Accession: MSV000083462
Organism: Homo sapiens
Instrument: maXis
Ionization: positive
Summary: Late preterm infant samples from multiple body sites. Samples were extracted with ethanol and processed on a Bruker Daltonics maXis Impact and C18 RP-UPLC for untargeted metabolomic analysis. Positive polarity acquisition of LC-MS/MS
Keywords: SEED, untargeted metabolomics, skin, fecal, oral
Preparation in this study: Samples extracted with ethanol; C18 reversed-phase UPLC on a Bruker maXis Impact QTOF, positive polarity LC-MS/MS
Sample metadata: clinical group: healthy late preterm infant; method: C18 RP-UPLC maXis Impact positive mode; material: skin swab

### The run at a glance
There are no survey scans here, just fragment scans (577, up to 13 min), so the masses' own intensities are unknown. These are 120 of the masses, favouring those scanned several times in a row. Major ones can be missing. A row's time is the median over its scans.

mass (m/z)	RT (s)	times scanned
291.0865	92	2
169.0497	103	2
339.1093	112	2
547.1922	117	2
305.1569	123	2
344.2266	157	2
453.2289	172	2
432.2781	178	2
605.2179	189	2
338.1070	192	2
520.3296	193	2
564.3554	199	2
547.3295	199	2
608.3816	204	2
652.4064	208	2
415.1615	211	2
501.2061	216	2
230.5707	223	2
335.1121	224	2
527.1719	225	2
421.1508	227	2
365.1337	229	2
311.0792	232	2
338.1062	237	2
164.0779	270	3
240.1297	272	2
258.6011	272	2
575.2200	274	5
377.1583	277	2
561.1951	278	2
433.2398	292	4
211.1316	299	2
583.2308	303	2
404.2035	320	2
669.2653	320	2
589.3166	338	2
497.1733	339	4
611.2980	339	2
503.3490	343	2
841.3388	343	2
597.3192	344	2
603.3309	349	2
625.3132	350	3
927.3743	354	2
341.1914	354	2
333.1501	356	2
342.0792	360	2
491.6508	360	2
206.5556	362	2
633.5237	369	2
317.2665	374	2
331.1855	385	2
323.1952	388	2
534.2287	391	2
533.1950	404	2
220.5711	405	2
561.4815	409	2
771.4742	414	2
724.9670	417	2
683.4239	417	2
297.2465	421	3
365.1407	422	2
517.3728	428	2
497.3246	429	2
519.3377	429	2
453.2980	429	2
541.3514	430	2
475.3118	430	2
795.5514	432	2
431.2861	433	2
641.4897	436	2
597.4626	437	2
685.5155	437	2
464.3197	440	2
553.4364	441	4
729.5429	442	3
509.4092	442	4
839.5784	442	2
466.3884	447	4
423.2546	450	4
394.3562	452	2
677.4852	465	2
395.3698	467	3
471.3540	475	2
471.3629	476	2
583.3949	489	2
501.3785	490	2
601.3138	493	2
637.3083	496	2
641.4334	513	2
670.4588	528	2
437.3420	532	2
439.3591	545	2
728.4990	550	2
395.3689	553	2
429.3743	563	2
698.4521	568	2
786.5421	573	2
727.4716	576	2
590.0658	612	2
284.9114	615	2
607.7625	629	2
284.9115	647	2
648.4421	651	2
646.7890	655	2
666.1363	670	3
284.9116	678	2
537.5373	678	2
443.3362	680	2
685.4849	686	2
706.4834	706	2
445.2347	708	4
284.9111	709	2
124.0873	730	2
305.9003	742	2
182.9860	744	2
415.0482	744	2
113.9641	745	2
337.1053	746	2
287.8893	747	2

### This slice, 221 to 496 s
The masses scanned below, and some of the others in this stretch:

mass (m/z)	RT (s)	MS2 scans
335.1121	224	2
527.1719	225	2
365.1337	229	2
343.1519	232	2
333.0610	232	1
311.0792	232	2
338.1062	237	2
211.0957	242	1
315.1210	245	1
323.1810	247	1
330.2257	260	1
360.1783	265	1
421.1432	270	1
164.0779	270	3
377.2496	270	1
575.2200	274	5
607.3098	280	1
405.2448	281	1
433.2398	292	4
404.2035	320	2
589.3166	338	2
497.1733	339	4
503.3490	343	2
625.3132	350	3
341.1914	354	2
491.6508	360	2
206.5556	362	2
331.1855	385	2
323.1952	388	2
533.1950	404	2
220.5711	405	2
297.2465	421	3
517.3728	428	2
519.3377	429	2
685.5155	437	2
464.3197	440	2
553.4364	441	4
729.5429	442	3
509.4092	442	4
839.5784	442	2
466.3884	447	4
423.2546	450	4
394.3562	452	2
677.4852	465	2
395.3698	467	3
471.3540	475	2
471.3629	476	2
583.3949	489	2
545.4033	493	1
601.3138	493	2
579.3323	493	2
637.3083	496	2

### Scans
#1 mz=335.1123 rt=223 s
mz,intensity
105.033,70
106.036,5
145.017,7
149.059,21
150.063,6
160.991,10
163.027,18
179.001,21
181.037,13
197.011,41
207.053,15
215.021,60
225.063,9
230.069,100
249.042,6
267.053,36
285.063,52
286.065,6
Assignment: Likely metal adduct ion.

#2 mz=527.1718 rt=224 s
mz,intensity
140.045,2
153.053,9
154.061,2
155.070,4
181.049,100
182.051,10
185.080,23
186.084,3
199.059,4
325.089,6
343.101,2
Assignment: Tentatively COc1cc(C(=O)OCC2OC(Oc3cc(OC)c(OC)c(OC)c3)C(O)C(O)C2O)cc(OC)c1O or a related isomer (C24H30O13, [M+H]+). Class: Tannins.
Structure candidates for C24H30O13 [M+H]+, most likely first:
  COc1cc(C(=O)OCC2OC(Oc3cc(OC)c(OC)c(OC)c3)C(O)C(O)C2O)cc(OC)c1O, p=0.12
  COc1cc(OC)c(OC2OC(COC(=O)c3cc(OC)c(O)c(OC)c3)C(O)C(O)C2O)c(OC)c1 (in silico), p=0.04
  not listed, p=0.84
Peaks:
  153.053 = C8H9O3+
  181.049 = C9H9O4+
  185.080 = C9H13O4+
  325.089 = C15H17O8+

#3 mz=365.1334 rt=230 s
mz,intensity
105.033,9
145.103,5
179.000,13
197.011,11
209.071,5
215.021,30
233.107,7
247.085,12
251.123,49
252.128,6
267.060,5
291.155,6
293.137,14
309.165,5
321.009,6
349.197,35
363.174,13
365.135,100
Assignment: Ion formula probably C20H22NaO5+. This scan alone may not settle the call.

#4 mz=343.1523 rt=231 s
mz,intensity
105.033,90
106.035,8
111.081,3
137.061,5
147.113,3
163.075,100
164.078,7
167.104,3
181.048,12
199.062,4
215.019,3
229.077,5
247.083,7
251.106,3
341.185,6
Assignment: [M+H]+ of C20H22O5; best candidate, uncertain: Di(propylene glycol) dibenzoate, CC(COCC(C)OC(=O)c1ccccc1)OC(=O)c1ccccc1. Class: Benzene and substituted derivatives.
Structure candidates for C20H22O5 [M+H]+, most likely first:
  Di(propylene glycol) dibenzoate, CC(COCC(C)OC(=O)c1ccccc1)OC(=O)c1ccccc1, p=0.59
  2-(2-benzoyloxypropoxy)propyl benzoate, CC(COC(=O)c1ccccc1)OCC(C)OC(=O)c1ccccc1, p=0.11
  3-(3-benzoyloxypropoxy)propyl benzoate, O=C(OCCCOCCCOC(=O)c1ccccc1)c1ccccc1, p=0.10
  2-(1-benzoyloxypropan-2-yloxy)propyl benzoate, CC(COC(=O)c1ccccc1)OC(C)COC(=O)c1ccccc1, p=0.09
  not listed, p=0.11
Peaks:
  105.033 = C7H5O+
  137.061 = C8H9O2+
  163.075 = C10H11O2+
  181.048 = C9H9O4+

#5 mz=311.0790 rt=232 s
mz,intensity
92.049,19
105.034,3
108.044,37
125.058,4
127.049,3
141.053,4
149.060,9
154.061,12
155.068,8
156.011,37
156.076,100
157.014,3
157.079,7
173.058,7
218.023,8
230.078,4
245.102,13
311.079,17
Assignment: Tentatively Sulfadimethoxine, COc1cc(NS(=O)(=O)c2ccc(N)cc2)nc(OC)n1 or a related isomer (C12H14N4O4S, [M+H]+). This scan alone may not settle the call.
Structure candidates for C12H14N4O4S [M+H]+, most likely first:
  Sulfadimethoxine, COc1cc(NS(=O)(=O)c2ccc(N)cc2)nc(OC)n1, p=0.24
  Sulfadoxine, COc1ncnc(NS(=O)(=O)c2ccc(N)cc2)c1OC, p=0.07
  sulphamoprine, COc1cc(OC)nc(NS(=O)(=O)c2ccc(N)cc2)n1, p=0.03
  not listed, p=0.66
Peaks:
  92.049 = C6H6N+
  108.044 = C6H6NO+
  149.060 = C9H9O2+
  154.061 = C6H8N3O2+
  156.011 = C6H6NO2S+
  156.076 = C6H10N3O2+
  245.102 = C12H13N4O2+ (loss of H2O2S)
  311.079 = precursor

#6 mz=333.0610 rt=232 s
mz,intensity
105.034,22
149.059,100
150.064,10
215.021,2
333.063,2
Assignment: Appears at about the same time as scan 5, and together they fit one molecule, C12H14N4O4S, as [M+H]+ there and [M+Na]+ here. Tentatively Sulfadimethoxine, COc1cc(NS(=O)(=O)c2ccc(N)cc2)nc(OC)n1 or a related isomer (C12H14N4O4S, [M+Na]+). This ion alone may not settle the call.
Peaks:
  105.034 = C7H5O+
  333.063 = precursor

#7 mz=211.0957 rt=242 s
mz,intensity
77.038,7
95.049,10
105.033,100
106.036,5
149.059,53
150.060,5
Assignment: [M+H]+ of C11H14O4, probably 2-(2-Hydroxyethoxy)ethyl benzoate, O=C(OCCOCCO)c1ccccc1. Class: Benzene and substituted derivatives.
Structure candidates for C11H14O4 [M+H]+, most likely first:
  2-(2-Hydroxyethoxy)ethyl benzoate, O=C(OCCOCCO)c1ccccc1, p=0.75
  not listed, p=0.25
Peaks:
  77.038 = C6H5+ phenyl
  95.049 = C6H7O+
  105.033 = C7H5O+ benzoyl
  149.059 = C9H9O2+ (piece *CCOC(=O)c1ccccc1)

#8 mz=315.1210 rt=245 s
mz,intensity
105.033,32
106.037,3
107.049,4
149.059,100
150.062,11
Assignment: [M+H]+ of C18H18O5, probably Diethylene glycol dibenzoate, O=C(OCCOCCOC(=O)c1ccccc1)c1ccccc1. This scan alone may not settle the call.
Structure candidates for C18H18O5 [M+H]+, most likely first:
  Diethylene glycol dibenzoate, O=C(OCCOCCOC(=O)c1ccccc1)c1ccccc1, p=0.80
  not listed, p=0.20
Peaks:
  105.033 = C7H5O+ benzoyl
  149.059 = C9H9O2+ (piece *CCOC(=O)c1ccccc1)

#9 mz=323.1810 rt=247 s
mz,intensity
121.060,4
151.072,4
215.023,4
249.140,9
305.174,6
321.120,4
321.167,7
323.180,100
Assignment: The ion is C16H28NaO5+. This scan alone may not settle the call.

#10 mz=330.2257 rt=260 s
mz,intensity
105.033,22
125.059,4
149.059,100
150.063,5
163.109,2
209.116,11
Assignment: Ion C17H32NO5+, likely [M+NH4]+ of C17H28O5; structure open. This scan alone may not settle the call.
Peaks:
  105.033 = C7H5O+
  149.059 = C9H9O2+

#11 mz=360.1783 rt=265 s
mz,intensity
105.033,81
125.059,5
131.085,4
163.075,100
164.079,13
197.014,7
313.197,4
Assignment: [M+NH4]+ of C20H22O5; best candidate, uncertain: Di(propylene glycol) dibenzoate, CC(COCC(C)OC(=O)c1ccccc1)OC(=O)c1ccccc1. Class: Benzene and substituted derivatives.
Structure candidates for C20H22O5 [M+NH4]+, most likely first:
  Di(propylene glycol) dibenzoate, CC(COCC(C)OC(=O)c1ccccc1)OC(=O)c1ccccc1, p=0.62
  2-(2-benzoyloxypropoxy)propyl benzoate, CC(COC(=O)c1ccccc1)OCC(C)OC(=O)c1ccccc1, p=0.14
  2-(1-benzoyloxypropan-2-yloxy)propyl benzoate, CC(COC(=O)c1ccccc1)OC(C)COC(=O)c1ccccc1, p=0.06
  3-(3-benzoyloxypropoxy)propyl benzoate, O=C(OCCCOCCCOC(=O)c1ccccc1)c1ccccc1, p=0.04
  not listed, p=0.14
Peaks:
  105.033 = C7H5O+
  125.059 = C7H9O2+
  131.085 = C10H11+
  163.075 = C10H11O2+

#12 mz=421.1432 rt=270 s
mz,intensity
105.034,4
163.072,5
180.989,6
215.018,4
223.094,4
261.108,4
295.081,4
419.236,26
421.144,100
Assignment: Ion formula probably C19H26NaO9+. This scan alone may not settle the call.
Peaks:
  105.034 = C7H5O+
  163.072 = C8H12NaO2+
  261.108 = C13H18NaO4+
  421.144 = precursor

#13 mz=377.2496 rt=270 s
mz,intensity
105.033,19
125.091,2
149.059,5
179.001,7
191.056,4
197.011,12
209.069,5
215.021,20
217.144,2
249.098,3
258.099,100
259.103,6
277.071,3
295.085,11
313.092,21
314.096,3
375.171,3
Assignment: Ion formula probably C19H37O7+. This scan alone may not settle the call. Much of the strong signal is not assigned to this ion.

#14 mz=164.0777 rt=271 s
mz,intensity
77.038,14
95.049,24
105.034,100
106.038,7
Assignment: The ion is C10H11O2+. The selected precursor is its M+1 isotope peak.

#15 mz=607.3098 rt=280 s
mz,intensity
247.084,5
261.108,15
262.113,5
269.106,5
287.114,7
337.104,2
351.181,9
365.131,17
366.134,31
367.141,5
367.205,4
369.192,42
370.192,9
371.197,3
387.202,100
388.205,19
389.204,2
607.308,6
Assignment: Ion formula probably C33H43N4O7+. This scan alone may not settle the call.
Peaks:
  261.108 = C10H17N2O6+
  365.131 = C17H21N2O7+
  367.141 = C19H19N4O4+
  370.192 = C24H24N3O+
  387.202 = C20H27N4O4+
  607.308 = precursor

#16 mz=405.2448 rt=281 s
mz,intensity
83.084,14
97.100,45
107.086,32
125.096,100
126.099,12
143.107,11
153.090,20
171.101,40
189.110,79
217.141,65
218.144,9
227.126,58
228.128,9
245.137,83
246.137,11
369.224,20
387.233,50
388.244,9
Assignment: Ion formula probably C20H37O8+.
Peaks:
  83.084 = C6H11+
  97.100 = C7H13+
  107.086 = C8H11+
  125.096 = C8H13O+
  143.107 = C8H15O2+
  153.090 = C9H13O2+
  171.101 = C9H15O3+
  189.110 = C9H17O4+
  227.126 = C12H19O4+
  245.137 = C12H21O5+
  369.224 = C20H33O6+ (loss of 2 H2O)

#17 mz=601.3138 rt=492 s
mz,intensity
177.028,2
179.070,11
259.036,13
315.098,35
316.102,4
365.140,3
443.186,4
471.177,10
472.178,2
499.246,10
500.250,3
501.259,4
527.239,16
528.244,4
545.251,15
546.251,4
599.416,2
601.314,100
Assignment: Ion C28H51NaO10P+, likely [M+Na]+ of C28H51O10P; structure open. This scan alone may not settle the call.
Peaks:
  177.028 = C4H11NaO4P+
  471.177 = C20H33NaO9P+
  527.239 = C24H41NaO9P+ (loss of C4H10O)
  545.251 = C24H43NaO10P+ (loss of C4H8)
  601.314 = precursor

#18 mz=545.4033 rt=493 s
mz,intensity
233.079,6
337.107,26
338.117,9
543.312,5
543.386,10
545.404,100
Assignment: Ion formula probably C28H58NaO8+. This ion alone may not settle the call.

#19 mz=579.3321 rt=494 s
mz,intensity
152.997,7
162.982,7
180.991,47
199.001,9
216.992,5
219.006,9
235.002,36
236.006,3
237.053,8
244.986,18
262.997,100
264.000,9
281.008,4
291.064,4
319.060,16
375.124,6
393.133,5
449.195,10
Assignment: Appears at about the same time as scan 17, and the two masses fit one molecule, C28H51O10P, as [M+Na]+ there and [M+H]+ here. The ion is then C28H52O10P+.
Structure candidates for C28H51O10P [M+H]+, most likely first:
  CCCCOC(=O)CC(C(=O)OCCCC)P(=O)(OCCCC)C(CC(=O)OCCCC)C(=O)OCCCC (in silico), p=0.13
  not listed, p=0.87
Peaks:
  152.997 = C3H6O5P+
  180.991 = C4H6O6P+
  216.992 = C7H6O6P+
  244.986 = C8H6O7P+
  393.133 = C16H26O9P+
  449.195 = C20H34O9P+

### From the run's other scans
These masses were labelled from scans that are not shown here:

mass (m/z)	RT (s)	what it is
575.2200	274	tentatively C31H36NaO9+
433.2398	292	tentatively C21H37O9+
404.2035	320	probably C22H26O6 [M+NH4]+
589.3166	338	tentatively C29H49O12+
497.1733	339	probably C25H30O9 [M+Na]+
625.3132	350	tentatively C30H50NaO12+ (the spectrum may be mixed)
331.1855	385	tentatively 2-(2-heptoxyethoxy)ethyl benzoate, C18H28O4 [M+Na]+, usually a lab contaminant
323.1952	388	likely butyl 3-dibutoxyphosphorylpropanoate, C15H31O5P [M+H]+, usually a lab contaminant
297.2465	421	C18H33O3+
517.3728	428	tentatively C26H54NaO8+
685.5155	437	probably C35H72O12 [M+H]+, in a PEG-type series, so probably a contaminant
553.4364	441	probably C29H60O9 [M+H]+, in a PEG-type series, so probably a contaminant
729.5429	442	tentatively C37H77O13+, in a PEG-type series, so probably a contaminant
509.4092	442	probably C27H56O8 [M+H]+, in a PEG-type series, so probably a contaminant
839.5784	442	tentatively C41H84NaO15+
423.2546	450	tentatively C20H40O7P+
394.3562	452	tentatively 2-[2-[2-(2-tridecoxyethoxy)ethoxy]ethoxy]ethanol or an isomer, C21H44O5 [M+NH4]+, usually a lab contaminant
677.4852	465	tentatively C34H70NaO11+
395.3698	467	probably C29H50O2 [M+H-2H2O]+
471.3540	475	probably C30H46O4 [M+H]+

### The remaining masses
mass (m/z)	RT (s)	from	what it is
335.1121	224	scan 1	probably a metal adduct ion
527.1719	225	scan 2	tentatively COc1cc(C(=O)OCC2OC(Oc3cc(OC)c(OC)c(OC)c3)C(O)C(O)C2O)cc(OC)c1O or an isomer, C24H30O13 [M+H]+
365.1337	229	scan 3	tentatively C20H22NaO5+
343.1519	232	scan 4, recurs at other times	tentatively Di(propylene glycol) dibenzoate, C20H22O5 [M+H]+, usually a lab contaminant (perhaps background, or a peak's tail)
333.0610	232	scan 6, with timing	probably [M+Na]+ of the molecule that gives 311.0792 (tentatively Sulfadimethoxine or an isomer), often an added standard
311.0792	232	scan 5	tentatively Sulfadimethoxine or an isomer, C12H14N4O4S [M+H]+, often an added standard
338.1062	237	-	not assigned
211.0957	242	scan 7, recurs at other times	likely 2-(2-Hydroxyethoxy)ethyl benzoate, C11H14O4 [M+H]+, usually a lab contaminant (perhaps background, or a peak's tail)
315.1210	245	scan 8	likely Diethylene glycol dibenzoate, C18H18O5 [M+H]+, usually a lab contaminant
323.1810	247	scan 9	probably C16H28NaO5+
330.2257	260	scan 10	probably C17H28O5 [M+NH4]+
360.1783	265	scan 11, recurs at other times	tentatively Di(propylene glycol) dibenzoate, C20H22O5 [M+NH4]+, usually a lab contaminant (perhaps background, or a peak's tail)
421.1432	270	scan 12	tentatively C19H26NaO9+
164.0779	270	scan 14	perhaps an isotope peak of C10H11O2+
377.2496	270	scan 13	tentatively C19H37O7+ (the spectrum may be mixed)
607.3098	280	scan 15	tentatively C33H43N4O7+
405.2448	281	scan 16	tentatively C20H37O8+
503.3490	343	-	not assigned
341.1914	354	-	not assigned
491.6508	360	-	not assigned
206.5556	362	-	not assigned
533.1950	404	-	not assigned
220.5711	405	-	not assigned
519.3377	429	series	likely an ethoxylated polymer, one of a series with steps of C2H4O
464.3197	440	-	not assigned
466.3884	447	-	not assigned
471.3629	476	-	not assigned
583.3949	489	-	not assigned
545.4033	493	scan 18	tentatively C28H58NaO8+
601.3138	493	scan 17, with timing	probably [M+Na]+ of the molecule that gives 579.3323 (C28H51O10P)
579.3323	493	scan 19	probably C28H51O10P [M+H]+
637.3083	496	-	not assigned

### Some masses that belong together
- At 232 s, 2 masses probably come from one molecule, tentatively Sulfadimethoxine or an isomer (C12H14N4O4S), often an added standard: 311.0792 [M+H]+ and 333.0610 [M+Na]+.
- At 493 s, 2 masses probably come from one molecule, C28H51O10P: 579.3323 [M+H]+ and 601.3138 [M+Na]+.